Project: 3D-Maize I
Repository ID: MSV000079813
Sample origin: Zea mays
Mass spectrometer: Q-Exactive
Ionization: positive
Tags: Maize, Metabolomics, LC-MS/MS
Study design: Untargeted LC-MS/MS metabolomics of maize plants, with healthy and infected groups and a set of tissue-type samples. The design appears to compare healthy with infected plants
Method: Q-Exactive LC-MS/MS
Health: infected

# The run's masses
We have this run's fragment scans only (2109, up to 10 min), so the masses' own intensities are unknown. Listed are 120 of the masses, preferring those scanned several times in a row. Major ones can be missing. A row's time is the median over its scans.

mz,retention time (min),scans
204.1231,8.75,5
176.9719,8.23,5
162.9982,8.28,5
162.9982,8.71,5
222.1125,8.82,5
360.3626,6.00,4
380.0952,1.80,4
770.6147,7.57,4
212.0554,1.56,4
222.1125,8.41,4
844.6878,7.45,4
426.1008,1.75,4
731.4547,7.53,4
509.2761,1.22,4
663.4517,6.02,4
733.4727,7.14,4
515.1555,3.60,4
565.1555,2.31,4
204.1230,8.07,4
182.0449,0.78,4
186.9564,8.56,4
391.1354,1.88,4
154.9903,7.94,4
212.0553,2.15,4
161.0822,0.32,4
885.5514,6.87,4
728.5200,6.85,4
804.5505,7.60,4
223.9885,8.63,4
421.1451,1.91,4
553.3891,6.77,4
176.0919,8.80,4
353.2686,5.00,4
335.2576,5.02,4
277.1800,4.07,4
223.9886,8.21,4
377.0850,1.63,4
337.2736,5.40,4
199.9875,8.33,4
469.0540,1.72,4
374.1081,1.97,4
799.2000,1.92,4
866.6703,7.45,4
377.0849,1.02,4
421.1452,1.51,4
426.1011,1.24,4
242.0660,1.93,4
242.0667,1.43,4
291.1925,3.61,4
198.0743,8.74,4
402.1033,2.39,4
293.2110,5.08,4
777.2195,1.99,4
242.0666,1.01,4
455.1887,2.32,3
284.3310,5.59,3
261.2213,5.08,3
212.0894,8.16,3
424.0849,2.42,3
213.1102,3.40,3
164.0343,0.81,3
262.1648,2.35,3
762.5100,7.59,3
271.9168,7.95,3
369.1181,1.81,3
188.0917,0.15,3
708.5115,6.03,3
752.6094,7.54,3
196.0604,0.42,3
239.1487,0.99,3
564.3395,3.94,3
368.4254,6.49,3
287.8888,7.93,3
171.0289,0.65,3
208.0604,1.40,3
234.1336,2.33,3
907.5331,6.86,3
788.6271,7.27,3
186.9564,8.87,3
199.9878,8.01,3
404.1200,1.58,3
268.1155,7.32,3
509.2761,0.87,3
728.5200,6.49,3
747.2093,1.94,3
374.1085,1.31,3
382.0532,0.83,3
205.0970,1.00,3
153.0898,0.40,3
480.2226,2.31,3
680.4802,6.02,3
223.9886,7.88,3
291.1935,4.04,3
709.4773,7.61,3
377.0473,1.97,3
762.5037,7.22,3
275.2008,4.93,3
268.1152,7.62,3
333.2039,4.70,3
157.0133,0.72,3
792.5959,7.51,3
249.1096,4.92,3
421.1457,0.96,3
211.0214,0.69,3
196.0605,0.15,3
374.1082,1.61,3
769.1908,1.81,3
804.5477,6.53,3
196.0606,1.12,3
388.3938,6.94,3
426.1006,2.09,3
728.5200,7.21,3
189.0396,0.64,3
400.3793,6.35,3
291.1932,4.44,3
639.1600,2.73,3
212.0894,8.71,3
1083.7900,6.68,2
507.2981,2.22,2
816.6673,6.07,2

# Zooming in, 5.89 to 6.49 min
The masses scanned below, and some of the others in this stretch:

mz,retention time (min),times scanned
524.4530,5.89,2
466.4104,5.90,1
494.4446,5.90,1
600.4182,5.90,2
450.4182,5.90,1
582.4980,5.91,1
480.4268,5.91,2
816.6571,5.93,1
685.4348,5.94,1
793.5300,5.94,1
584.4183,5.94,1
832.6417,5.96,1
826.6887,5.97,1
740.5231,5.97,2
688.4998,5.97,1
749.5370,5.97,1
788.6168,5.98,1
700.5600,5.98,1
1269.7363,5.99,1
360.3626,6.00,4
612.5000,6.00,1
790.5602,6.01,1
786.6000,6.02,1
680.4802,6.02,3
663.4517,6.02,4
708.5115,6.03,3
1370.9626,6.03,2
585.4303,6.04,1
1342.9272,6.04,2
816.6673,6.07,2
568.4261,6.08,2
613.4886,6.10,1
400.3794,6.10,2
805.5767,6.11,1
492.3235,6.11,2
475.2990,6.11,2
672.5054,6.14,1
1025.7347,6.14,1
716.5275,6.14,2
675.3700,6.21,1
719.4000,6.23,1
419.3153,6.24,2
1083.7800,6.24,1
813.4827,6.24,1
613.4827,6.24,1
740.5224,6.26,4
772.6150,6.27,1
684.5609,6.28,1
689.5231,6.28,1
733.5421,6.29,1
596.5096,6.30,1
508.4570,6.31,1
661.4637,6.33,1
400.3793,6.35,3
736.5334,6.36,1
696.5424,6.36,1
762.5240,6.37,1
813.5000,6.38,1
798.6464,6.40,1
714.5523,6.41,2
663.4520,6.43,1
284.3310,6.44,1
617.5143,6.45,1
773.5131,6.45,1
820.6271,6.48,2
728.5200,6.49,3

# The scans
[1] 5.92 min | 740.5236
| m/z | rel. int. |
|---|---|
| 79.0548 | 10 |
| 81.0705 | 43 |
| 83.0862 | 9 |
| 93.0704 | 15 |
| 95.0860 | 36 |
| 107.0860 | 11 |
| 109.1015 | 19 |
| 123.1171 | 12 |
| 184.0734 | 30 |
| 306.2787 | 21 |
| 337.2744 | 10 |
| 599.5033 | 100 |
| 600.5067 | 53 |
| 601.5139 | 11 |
Ion formula C41H75NO8P+; adduct and structure open. Class: Glycerophospholipids.
Assigned peaks: m/z 79.0548 C6H7+; m/z 81.0705 C6H9+; m/z 83.0862 C6H11+; m/z 93.0704 C7H9+; m/z 95.0860 C7H11+; m/z 107.0860 C8H11+; m/z 109.1015 C8H13+; m/z 123.1171 C9H15+; m/z 184.0734 C5H15NO4P+; m/z 306.2787 C20H36NO+; m/z 337.2744 C21H37O3+; m/z 599.5033 C39H67O4+

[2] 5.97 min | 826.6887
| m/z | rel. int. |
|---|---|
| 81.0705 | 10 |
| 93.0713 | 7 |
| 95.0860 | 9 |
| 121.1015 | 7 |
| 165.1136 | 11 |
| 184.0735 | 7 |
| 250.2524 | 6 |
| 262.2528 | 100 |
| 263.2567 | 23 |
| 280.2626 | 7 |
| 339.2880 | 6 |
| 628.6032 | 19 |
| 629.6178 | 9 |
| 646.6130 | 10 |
By mass alone: 165.1136 C8H13N4+, 121.1015 C9H13+, 95.0860 C7H11+, 81.0705 C6H9+.

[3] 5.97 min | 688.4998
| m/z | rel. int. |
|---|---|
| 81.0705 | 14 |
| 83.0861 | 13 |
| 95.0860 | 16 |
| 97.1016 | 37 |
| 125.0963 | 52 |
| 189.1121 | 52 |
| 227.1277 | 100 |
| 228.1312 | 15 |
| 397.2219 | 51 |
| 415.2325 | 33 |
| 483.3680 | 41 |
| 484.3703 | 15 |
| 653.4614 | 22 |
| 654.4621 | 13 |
Ion formula C37H70NO10+; adduct and structure open. Class: Glycerolipids.
Assigned peaks: m/z 81.0705 C6H9+; m/z 83.0861 C6H11+; m/z 95.0860 C7H11+; m/z 97.1016 C7H13+; m/z 125.0963 C8H13O+; m/z 189.1121 C9H17O4+; m/z 227.1277 C12H19O4+; m/z 415.2325 C21H35O8+; m/z 483.3680 C28H51O6+; m/z 653.4614 C37H65O9+ (H2O + NH3 lost)

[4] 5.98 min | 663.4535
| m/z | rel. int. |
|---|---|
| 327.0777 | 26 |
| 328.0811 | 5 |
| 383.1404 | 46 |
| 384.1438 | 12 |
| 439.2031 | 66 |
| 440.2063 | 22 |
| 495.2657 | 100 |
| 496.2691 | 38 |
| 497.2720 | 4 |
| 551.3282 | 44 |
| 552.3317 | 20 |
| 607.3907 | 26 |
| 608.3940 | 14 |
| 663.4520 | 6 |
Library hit: Tris(2,4-di-tert-butylphenyl)phosphate; C42H63O4P; [M+H]+; CC(C)(C)c1ccc(OP(=O)(Oc2ccc(C(C)(C)C)cc2C(C)(C)C)Oc2ccc(C(C)(C)C)cc2C(C)(C)C)c(C(C)(C)C)c1. Class: Organic acids and derivatives / Organic phosphoric acids and derivatives.
Assigned peaks: m/z 327.0777 C18H16O4P+; m/z 383.1404 C22H24O4P+; m/z 439.2031 C26H32O4P+; m/z 495.2657 C30H40O4P+; m/z 551.3282 C34H48O4P+; m/z 607.3907 C38H56O4P+ (C4H8 lost); m/z 663.4520 precursor

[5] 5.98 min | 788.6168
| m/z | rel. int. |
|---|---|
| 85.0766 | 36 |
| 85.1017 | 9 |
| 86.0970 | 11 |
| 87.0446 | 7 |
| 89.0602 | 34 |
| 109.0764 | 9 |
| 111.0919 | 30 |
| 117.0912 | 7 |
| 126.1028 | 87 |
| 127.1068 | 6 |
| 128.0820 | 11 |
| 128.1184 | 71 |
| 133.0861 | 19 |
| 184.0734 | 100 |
[M+H]+ of PC 36:1, C44H86NO8P (rule-based lipid annotation).
Assigned peaks: m/z 85.1017 C6H13+; m/z 86.0970 C5H12N+; m/z 87.0446 C4H7O2+; m/z 117.0912 C6H13O2+; m/z 184.0734 C5H15NO4P+

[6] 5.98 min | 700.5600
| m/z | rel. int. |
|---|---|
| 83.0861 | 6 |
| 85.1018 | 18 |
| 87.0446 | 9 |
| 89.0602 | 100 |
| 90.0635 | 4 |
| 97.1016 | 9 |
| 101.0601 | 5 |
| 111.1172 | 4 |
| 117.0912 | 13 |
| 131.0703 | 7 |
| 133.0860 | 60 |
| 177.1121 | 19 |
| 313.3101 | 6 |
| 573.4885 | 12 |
Ion C36H78NO11+, likely [M+NH4]+ of C36H74O11; structure open. Class: Organooxygen compounds.
Possible structures for C36H74O11 [M+NH4]+ (probability): CCCCCCCCCCCCCCCCOCCOCCOCCOCCOCCOCCOCCOCCOCCOCCO: 0.50; something else: 0.50
Assigned peaks: m/z 83.0861 C6H11+; m/z 85.1018 C6H13+; m/z 87.0446 C4H7O2+; m/z 89.0602 C4H9O2+; m/z 97.1016 C7H13+; m/z 101.0601 C5H9O2+; m/z 111.1172 C8H15+; m/z 117.0912 C6H13O2+; m/z 131.0703 C6H11O3+; m/z 133.0860 C6H13O3+; m/z 177.1121 C8H17O4+; m/z 313.3101 C20H41O2+

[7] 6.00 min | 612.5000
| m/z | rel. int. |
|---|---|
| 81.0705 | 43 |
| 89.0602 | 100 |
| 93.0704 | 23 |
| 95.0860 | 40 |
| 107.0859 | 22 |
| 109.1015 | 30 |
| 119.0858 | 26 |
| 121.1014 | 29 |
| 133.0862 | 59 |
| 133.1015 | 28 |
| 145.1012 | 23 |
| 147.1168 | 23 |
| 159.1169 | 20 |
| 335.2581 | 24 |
By mass alone: 159.1169 C12H15+, 147.1168 C11H15+, 145.1012 C11H13+, 133.1015 C10H13+, 133.0862 C6H13O3+, 121.1014 C9H13+, 119.0858 C9H11+, 109.1015 C8H13+, 107.0859 C8H11+, 95.0860 C7H11+, 93.0704 C7H9+, 89.0602 C4H9O2+, 81.0705 C6H9+. Possible markers: 133.0862 (polyethylene glycol unit), 89.0602 (polyethylene glycol unit).

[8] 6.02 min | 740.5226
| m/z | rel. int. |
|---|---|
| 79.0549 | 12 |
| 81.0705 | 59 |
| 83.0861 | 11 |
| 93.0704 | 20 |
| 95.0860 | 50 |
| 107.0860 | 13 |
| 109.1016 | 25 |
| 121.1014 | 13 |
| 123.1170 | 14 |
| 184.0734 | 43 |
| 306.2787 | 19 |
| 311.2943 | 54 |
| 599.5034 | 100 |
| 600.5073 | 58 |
Ion formula C41H75NO8P+; adduct and structure open. Class: Glycerophospholipids.
Assigned peaks: m/z 79.0549 C6H7+; m/z 81.0705 C6H9+; m/z 83.0861 C6H11+; m/z 93.0704 C7H9+; m/z 95.0860 C7H11+; m/z 107.0860 C8H11+; m/z 109.1016 C8H13+; m/z 121.1014 C9H13+; m/z 123.1170 C9H15+; m/z 184.0734 C5H15NO4P+; m/z 306.2787 C20H36NO+; m/z 311.2943 C20H39O2+; m/z 599.5034 C39H67O4+

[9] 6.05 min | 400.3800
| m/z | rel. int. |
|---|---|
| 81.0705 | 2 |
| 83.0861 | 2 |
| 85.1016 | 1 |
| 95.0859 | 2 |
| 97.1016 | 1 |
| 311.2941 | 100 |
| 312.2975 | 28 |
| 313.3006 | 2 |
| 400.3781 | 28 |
[M]+ of C24H50NO3; a weak lead is 2-hydroxyethyl-dimethyl-(2-octadecanoyloxyethyl)azanium, CCCCCCCCCCCCCCCCCC(=O)OCC[N+](C)(C)CCO or something close to it.
Assigned peaks: m/z 311.2941 C20H39O2+ (C4H11NO lost); m/z 400.3781 precursor

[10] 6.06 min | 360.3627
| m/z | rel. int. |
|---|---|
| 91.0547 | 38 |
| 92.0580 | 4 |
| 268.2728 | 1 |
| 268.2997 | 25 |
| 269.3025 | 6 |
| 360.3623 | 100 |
Cetalkonium, CCCCCCCCCCCCCCCC[N+](C)(C)Cc1ccccc1 or a close isomer (C25H46N, [M]+). Class: Benzene and substituted derivatives.
Assigned peaks: m/z 91.0547 C7H7+; m/z 268.2997 C18H38N+ (C7H8 lost); m/z 360.3623 precursor

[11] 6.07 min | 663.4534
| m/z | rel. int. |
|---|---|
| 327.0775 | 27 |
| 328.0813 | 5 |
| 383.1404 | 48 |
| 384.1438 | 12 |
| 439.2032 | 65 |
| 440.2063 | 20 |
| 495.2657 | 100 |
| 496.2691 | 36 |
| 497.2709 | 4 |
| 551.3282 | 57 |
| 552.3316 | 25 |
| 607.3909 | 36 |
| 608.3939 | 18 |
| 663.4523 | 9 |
Neutral formula C42H63O4P ([M+H]+); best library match Tris(2,4-di-tert-butylphenyl)phosphate, SMILES CC(C)(C)c1ccc(OP(=O)(Oc2ccc(C(C)(C)C)cc2C(C)(C)C)Oc2ccc(C(C)(C)C)cc2C(C)(C)C)c(C(C)(C)C)c1.
Assigned peaks: m/z 327.0775 C18H16O4P+; m/z 383.1404 C22H24O4P+; m/z 439.2032 C26H32O4P+; m/z 495.2657 C30H40O4P+; m/z 551.3282 C34H48O4P+; m/z 607.3909 C38H56O4P+ (C4H8 lost); m/z 663.4523 precursor

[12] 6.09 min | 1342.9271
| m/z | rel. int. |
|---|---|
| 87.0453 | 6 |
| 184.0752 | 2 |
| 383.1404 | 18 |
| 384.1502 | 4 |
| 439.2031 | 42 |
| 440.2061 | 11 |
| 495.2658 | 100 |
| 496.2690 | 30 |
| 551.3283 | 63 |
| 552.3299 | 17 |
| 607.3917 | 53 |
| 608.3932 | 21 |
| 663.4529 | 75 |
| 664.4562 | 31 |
Comes out with scan 4, and the two masses fit one molecule, C42H63O4P, as [M+H]+ there and [2M+NH4]+ here. So this ion is probably C84H130NO8P2+.

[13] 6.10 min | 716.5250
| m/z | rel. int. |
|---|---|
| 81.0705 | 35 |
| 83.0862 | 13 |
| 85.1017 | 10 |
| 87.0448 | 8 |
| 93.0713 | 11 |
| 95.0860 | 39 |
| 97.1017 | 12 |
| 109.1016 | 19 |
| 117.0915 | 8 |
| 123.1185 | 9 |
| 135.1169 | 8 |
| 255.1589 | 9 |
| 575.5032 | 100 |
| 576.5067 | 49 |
phosphatidylethanolamine; PE 34:2; C39H74NO8P; [M+H]+.
Assigned peaks: m/z 81.0705 C6H9+; m/z 83.0862 C6H11+; m/z 85.1017 C6H13+; m/z 87.0448 C4H7O2+; m/z 95.0860 C7H11+; m/z 97.1017 C7H13+; m/z 109.1016 C8H13+; m/z 117.0915 C6H13O2+; m/z 135.1169 C10H15+; m/z 255.1589 C14H23O4+; m/z 575.5032 C37H67O4+

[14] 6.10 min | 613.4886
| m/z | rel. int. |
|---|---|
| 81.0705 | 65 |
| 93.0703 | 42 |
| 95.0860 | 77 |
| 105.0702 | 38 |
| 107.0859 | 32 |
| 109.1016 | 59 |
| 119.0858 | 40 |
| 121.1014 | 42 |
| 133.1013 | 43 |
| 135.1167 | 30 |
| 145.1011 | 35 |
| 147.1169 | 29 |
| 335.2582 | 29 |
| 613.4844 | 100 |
By mass alone: 147.1169 C11H15+, 145.1011 C11H13+, 135.1167 C10H15+, 133.1013 C10H13+, 121.1014 C9H13+, 119.0858 C9H11+, 109.1016 C8H13+, 107.0859 C8H11+, 105.0702 C8H9+, 95.0860 C7H11+, 93.0703 C7H9+, 81.0705 C6H9+. Candidate ion formulas, none certain: C33H65N4O6+, score 0.09.

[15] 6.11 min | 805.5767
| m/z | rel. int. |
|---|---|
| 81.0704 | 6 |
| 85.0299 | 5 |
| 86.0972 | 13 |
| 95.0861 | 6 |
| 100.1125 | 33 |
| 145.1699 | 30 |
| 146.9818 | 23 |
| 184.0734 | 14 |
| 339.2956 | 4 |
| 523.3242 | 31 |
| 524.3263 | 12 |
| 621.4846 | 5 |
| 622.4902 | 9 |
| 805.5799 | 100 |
By mass alone: 145.1699 C8H21N2+, 100.1125 C6H14N+, 95.0861 C7H11+, 86.0972 C5H12N+, 81.0704 C6H9+.

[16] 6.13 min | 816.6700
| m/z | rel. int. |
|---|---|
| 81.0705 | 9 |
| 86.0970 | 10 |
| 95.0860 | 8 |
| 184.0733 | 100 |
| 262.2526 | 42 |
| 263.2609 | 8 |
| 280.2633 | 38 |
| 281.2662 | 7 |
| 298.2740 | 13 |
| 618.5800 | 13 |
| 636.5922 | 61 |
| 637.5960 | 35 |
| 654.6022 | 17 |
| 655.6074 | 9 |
By mass alone: 95.0860 C7H11+, 86.0970 C5H12N+, 81.0705 C6H9+.

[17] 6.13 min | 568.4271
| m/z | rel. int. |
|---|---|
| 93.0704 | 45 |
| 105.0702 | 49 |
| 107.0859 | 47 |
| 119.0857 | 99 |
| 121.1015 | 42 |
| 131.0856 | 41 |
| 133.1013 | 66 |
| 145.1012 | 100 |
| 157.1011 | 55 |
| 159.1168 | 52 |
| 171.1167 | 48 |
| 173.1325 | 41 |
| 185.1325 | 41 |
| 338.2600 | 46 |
By mass alone: 173.1325 C13H17+, 171.1167 C13H15+, 159.1168 C12H15+, 157.1011 C12H13+, 145.1012 C11H13+, 133.1013 C10H13+, 131.0856 C10H11+, 121.1015 C9H13+, 119.0857 C9H11+, 107.0859 C8H11+, 105.0702 C8H9+, 93.0704 C7H9+. Candidate ion formulas, none certain: C38H54N3O+, score 0.11.

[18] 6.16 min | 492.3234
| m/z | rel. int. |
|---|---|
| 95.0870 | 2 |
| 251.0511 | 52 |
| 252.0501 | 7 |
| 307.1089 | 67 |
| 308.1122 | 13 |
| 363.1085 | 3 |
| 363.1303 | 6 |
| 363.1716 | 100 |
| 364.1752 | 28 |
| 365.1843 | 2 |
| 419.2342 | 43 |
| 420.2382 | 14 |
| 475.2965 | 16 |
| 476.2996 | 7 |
[M+NH4]+ of C28H43O4P; best candidate, uncertain: bis(2,4-ditert-butylphenyl) hydrogen phosphate, CC(C)(C)c1ccc(OP(=O)(O)Oc2ccc(C(C)(C)C)cc2C(C)(C)C)c(C(C)(C)C)c1. Class: Organic phosphoric acids and derivatives.
Possible structures for C28H43O4P [M+NH4]+ (probability): bis(2,4-ditert-butylphenyl) hydrogen phosphate, CC(C)(C)c1ccc(OP(=O)(O)Oc2ccc(C(C)(C)C)cc2C(C)(C)C)c(C(C)(C)C)c1: 0.63; bis(2,6-ditert-butylphenyl) hydrogen phosphate, CC(C)(C)c1cccc(C(C)(C)C)c1OP(=O)(O)Oc1c(C(C)(C)C)cccc1C(C)(C)C: 0.04; bis(3,5-ditert-butylphenyl) hydrogen phosphate, CC(C)(C)c1cc(OP(=O)(O)Oc2cc(C(C)(C)C)cc(C(C)(C)C)c2)cc(C(C)(C)C)c1: 0.03; something else: 0.30
Assigned peaks: m/z 307.1089 C16H20O4P+; m/z 363.1716 C20H28O4P+; m/z 419.2342 C24H36O4P+ (C4H11N lost); m/z 475.2965 C28H44O4P+ (NH3 lost)

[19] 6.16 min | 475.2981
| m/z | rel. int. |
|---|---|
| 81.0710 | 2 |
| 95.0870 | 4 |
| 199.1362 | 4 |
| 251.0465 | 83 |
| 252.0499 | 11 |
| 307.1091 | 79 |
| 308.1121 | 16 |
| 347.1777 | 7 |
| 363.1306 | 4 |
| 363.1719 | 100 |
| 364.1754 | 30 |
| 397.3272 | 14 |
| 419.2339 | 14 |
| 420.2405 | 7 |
Ion C28H44O4P+, likely [M+H]+ of C28H43O4P; structure open. Class: Organic phosphoric acids and derivatives.
Assigned peaks: m/z 251.0465 C12H12O4P+; m/z 307.1091 C16H20O4P+; m/z 347.1777 C20H28O3P+; m/z 363.1719 C20H28O4P+; m/z 419.2339 C24H36O4P+ (C4H8 lost)

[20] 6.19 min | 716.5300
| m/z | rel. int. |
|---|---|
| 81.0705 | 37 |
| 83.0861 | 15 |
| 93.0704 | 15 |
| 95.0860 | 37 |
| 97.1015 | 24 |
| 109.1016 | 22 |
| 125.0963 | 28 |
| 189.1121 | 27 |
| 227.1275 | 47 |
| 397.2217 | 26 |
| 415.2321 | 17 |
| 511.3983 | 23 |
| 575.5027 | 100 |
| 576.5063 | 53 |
Tentative composition C39H74NO10+.
Assigned peaks: m/z 81.0705 C6H9+; m/z 83.0861 C6H11+; m/z 93.0704 C7H9+; m/z 95.0860 C7H11+; m/z 97.1015 C7H13+; m/z 109.1016 C8H13+; m/z 125.0963 C8H13O+; m/z 189.1121 C9H17O4+; m/z 227.1275 C12H19O4+; m/z 415.2321 C21H35O8+; m/z 511.3983 C30H55O6+; m/z 575.5027 C37H67O4+

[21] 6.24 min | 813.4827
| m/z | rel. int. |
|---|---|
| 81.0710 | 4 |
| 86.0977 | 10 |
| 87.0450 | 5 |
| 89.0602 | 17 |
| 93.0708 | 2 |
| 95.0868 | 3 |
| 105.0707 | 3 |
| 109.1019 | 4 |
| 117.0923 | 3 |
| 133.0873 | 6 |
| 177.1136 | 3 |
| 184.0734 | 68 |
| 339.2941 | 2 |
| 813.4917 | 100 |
By mass alone: 109.1019 C8H13+, 89.0602 C4H9O2+. Possible markers: 89.0602 (polyethylene glycol unit).

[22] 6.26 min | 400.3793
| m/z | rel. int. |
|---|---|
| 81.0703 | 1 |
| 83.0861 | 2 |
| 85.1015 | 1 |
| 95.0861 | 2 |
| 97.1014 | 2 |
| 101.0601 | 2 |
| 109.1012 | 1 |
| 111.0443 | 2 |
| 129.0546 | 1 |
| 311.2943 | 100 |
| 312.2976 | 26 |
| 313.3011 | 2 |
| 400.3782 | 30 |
[M]+ of C24H50NO3; a weak lead is 2-hydroxyethyl-dimethyl-(2-octadecanoyloxyethyl)azanium, CCCCCCCCCCCCCCCCCC(=O)OCC[N+](C)(C)CCO or something close to it.
Assigned peaks: m/z 311.2943 C20H39O2+ (C4H11NO lost); m/z 400.3782 precursor

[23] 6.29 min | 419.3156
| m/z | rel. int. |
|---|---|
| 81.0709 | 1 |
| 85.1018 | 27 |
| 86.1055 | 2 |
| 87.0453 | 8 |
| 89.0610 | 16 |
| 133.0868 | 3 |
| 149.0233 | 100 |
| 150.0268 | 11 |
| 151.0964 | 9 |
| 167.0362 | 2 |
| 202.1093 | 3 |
[M+H]+ of C26H42O4; a weak lead is Diisononyl phthalate, CC(C)CCCCCCOC(=O)c1ccccc1C(=O)OCCCCCCC(C)C or something close to it.
Assigned peaks: m/z 85.1018 C6H13+; m/z 149.0233 C8H5O3+; m/z 151.0964 C6H15O4+

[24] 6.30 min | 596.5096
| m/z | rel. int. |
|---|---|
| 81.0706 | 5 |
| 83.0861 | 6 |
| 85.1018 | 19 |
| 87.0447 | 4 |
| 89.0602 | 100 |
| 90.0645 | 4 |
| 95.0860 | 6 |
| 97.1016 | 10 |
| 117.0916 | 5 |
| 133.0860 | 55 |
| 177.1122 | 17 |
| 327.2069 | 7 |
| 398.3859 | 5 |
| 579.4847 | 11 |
Ion C32H70NO8+, likely [M+NH4]+ of C32H66O8; structure open. Class: Organooxygen compounds.
Possible structures for C32H66O8 [M+NH4]+ (probability): CCCCCCCCCCCCCCCCCCOCCOCCOCCOCCOCCOCCOCCO: 0.51; something else: 0.49
Assigned peaks: m/z 81.0706 C6H9+; m/z 83.0861 C6H11+; m/z 85.1018 C6H13+; m/z 87.0447 C4H7O2+; m/z 95.0860 C7H11+; m/z 97.1016 C7H13+; m/z 117.0916 C6H13O2+; m/z 579.4847 C32H67O8+ (NH3 lost)

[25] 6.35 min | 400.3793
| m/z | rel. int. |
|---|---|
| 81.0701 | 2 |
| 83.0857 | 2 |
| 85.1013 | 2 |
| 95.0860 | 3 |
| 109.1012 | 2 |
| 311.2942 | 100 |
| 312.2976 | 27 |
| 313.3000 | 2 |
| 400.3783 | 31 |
[M]+ of C24H50NO3; a weak lead is 2-hydroxyethyl-dimethyl-(2-octadecanoyloxyethyl)azanium, CCCCCCCCCCCCCCCCCC(=O)OCC[N+](C)(C)CCO or something close to it.
Assigned peaks: m/z 311.2942 C20H39O2+ (C4H11NO lost); m/z 400.3783 precursor

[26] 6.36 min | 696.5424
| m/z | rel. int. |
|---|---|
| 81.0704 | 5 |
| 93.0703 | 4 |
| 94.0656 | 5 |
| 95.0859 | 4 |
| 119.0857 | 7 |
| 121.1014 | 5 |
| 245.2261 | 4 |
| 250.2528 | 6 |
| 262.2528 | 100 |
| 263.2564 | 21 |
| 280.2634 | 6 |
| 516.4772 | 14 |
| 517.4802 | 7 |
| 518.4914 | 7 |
A weak lead: HexCer 34:3;O2, C40H73NO8, [M+H]+.
Assigned peaks: m/z 81.0704 C6H9+; m/z 93.0703 C7H9+; m/z 94.0656 C6H8N+; m/z 95.0859 C7H11+; m/z 119.0857 C9H11+; m/z 121.1014 C9H13+; m/z 250.2528 C17H32N+; m/z 262.2528 C18H32N+; m/z 280.2634 C18H34NO+; m/z 516.4772 C34H62NO2+

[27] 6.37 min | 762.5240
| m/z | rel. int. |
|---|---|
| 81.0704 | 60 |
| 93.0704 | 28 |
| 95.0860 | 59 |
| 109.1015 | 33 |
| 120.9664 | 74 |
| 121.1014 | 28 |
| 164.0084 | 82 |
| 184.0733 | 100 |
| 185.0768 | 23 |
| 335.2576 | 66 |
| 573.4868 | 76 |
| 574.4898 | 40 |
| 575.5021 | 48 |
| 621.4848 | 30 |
By mass alone: 121.1014 C9H13+, 109.1015 C8H13+, 95.0860 C7H11+, 93.0704 C7H9+, 81.0704 C6H9+.

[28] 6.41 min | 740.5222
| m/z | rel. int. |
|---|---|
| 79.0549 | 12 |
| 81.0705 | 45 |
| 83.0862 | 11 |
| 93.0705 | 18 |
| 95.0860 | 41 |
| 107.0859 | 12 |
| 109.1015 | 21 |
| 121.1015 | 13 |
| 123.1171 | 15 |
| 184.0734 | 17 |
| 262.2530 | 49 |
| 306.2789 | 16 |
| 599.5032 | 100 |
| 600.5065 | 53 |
Ion formula C41H75NO8P+; adduct and structure open. Class: Glycerophospholipids. This scan alone may not settle the call.
Assigned peaks: m/z 79.0549 C6H7+; m/z 81.0705 C6H9+; m/z 83.0862 C6H11+; m/z 93.0705 C7H9+; m/z 95.0860 C7H11+; m/z 107.0859 C8H11+; m/z 109.1015 C8H13+; m/z 121.1015 C9H13+; m/z 123.1171 C9H15+; m/z 184.0734 C5H15NO4P+; m/z 262.2530 C18H32N+; m/z 306.2789 C20H36NO+; m/z 599.5032 C39H67O4+

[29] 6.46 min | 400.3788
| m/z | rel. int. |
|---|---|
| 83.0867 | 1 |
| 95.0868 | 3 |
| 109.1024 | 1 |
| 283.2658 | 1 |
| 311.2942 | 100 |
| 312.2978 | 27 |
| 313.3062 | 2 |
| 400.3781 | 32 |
Tentative composition C24H50NO3+. This scan alone may not settle the call.
Possible structures for C24H50NO3 [M]+ (probability): 2-hydroxyethyl-dimethyl-(2-octadecanoyloxyethyl)azanium, CCCCCCCCCCCCCCCCCC(=O)OCC[N+](C)(C)CCO: 0.33; something else: 0.67
Assigned peaks: m/z 311.2942 C20H39O2+ (C4H11NO lost); m/z 400.3781 precursor

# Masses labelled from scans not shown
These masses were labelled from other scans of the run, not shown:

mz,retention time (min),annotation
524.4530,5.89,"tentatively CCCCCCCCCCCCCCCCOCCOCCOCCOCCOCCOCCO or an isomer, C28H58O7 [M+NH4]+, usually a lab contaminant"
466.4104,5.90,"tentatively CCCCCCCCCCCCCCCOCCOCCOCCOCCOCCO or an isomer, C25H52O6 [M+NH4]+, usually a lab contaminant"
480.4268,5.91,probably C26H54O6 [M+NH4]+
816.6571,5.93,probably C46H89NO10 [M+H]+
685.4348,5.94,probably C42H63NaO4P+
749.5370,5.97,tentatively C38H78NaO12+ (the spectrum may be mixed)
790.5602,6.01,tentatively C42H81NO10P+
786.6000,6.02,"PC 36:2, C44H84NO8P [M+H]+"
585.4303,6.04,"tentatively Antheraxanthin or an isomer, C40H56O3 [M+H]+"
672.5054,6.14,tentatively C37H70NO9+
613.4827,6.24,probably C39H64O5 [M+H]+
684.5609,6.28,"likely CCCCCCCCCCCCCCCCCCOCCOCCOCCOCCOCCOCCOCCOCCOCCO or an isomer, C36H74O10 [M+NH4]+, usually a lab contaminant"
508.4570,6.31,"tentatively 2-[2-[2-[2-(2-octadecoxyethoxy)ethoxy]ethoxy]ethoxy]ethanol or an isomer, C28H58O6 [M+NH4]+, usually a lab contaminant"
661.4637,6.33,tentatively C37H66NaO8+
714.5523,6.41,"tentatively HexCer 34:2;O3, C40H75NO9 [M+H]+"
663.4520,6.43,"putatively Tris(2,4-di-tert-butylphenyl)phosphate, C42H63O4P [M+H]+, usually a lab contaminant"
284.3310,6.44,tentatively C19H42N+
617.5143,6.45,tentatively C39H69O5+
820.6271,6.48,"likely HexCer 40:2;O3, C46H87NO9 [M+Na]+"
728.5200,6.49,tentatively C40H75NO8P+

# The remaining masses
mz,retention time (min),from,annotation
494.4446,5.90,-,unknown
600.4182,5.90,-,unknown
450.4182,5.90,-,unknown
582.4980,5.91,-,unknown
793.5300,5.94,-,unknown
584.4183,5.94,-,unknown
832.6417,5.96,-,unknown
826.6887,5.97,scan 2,unknown
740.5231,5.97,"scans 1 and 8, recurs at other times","C41H75NO8P+ (perhaps background, or a peak's tail)"
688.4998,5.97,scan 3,C37H70NO10+
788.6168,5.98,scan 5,"PC 36:1, C44H86NO8P [M+H]+"
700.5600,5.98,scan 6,probably C36H74O11 [M+NH4]+
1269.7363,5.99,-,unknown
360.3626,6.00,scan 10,"Cetalkonium or an isomer, C25H46N [M]+, usually a lab contaminant"
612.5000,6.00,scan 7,unknown
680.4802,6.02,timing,"probably [M+NH4]+ of the molecule that gives 663.4517 (putatively Tris(2,4-di-tert-butylphenyl)phosphate), usually a lab contaminant"
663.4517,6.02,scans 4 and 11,"putatively Tris(2,4-di-tert-butylphenyl)phosphate, C42H63O4P [M+H]+, usually a lab contaminant"
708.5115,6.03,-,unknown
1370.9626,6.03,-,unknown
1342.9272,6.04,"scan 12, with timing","probably [2M+NH4]+ of the molecule that gives 663.4517 (putatively Tris(2,4-di-tert-butylphenyl)phosphate), usually a lab contaminant"
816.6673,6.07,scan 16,unknown
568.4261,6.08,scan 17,unknown
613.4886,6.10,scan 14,unknown
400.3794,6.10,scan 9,"tentatively 2-hydroxyethyl-dimethyl-(2-octadecanoyloxyethyl)azanium or an isomer, C24H50NO3 [M]+, usually a lab contaminant"
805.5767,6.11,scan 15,unknown
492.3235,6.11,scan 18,"tentatively bis(2,4-ditert-butylphenyl) hydrogen phosphate, C28H43O4P [M+NH4]+, usually a lab contaminant"
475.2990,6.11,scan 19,probably C28H43O4P [M+H]+
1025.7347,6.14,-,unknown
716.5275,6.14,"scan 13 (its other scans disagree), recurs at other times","PE 34:2, C39H74NO8P [M+H]+ (perhaps background, or a peak's tail)"
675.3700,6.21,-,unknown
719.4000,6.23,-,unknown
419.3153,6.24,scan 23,"tentatively Diisononyl phthalate or an isomer, C26H42O4 [M+H]+, usually a lab contaminant"
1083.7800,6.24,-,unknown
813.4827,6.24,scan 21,unknown
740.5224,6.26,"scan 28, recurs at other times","probably C41H75NO8P+ (perhaps background, or a peak's tail)"
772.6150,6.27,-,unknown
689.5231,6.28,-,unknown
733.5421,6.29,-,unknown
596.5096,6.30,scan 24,probably C32H66O8 [M+NH4]+
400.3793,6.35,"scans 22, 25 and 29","tentatively 2-hydroxyethyl-dimethyl-(2-octadecanoyloxyethyl)azanium or an isomer, C24H50NO3 [M]+, usually a lab contaminant"
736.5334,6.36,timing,probably [M+Na]+ of the molecule that gives 714.5523 (tentatively HexCer 34:2;O3)
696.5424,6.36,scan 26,"tentatively HexCer 34:3;O2, C40H73NO8 [M+H]+"
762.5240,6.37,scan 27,unknown
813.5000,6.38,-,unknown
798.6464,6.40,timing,probably [M+H]+ of the molecule that gives 820.6271 (likely HexCer 40:2;O3)
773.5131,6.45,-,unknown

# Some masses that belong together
- At 6.02 min, 3 masses probably come from one molecule, putatively Tris(2,4-di-tert-butylphenyl)phosphate (C42H63O4P), usually a lab contaminant: 663.4517 [M+H]+, 680.4802 [M+NH4]+ and 1342.9272 [2M+NH4]+.
- At 6.41 min, 2 masses probably come from one molecule, tentatively HexCer 34:2;O3 (C40H75NO9): 714.5523 [M+H]+ and 736.5334 [M+Na]+.
- At 6.48 min, 2 masses probably come from one molecule, likely HexCer 40:2;O3 (C46H87NO9): 820.6271 [M+Na]+ and 798.6464 [M+H]+.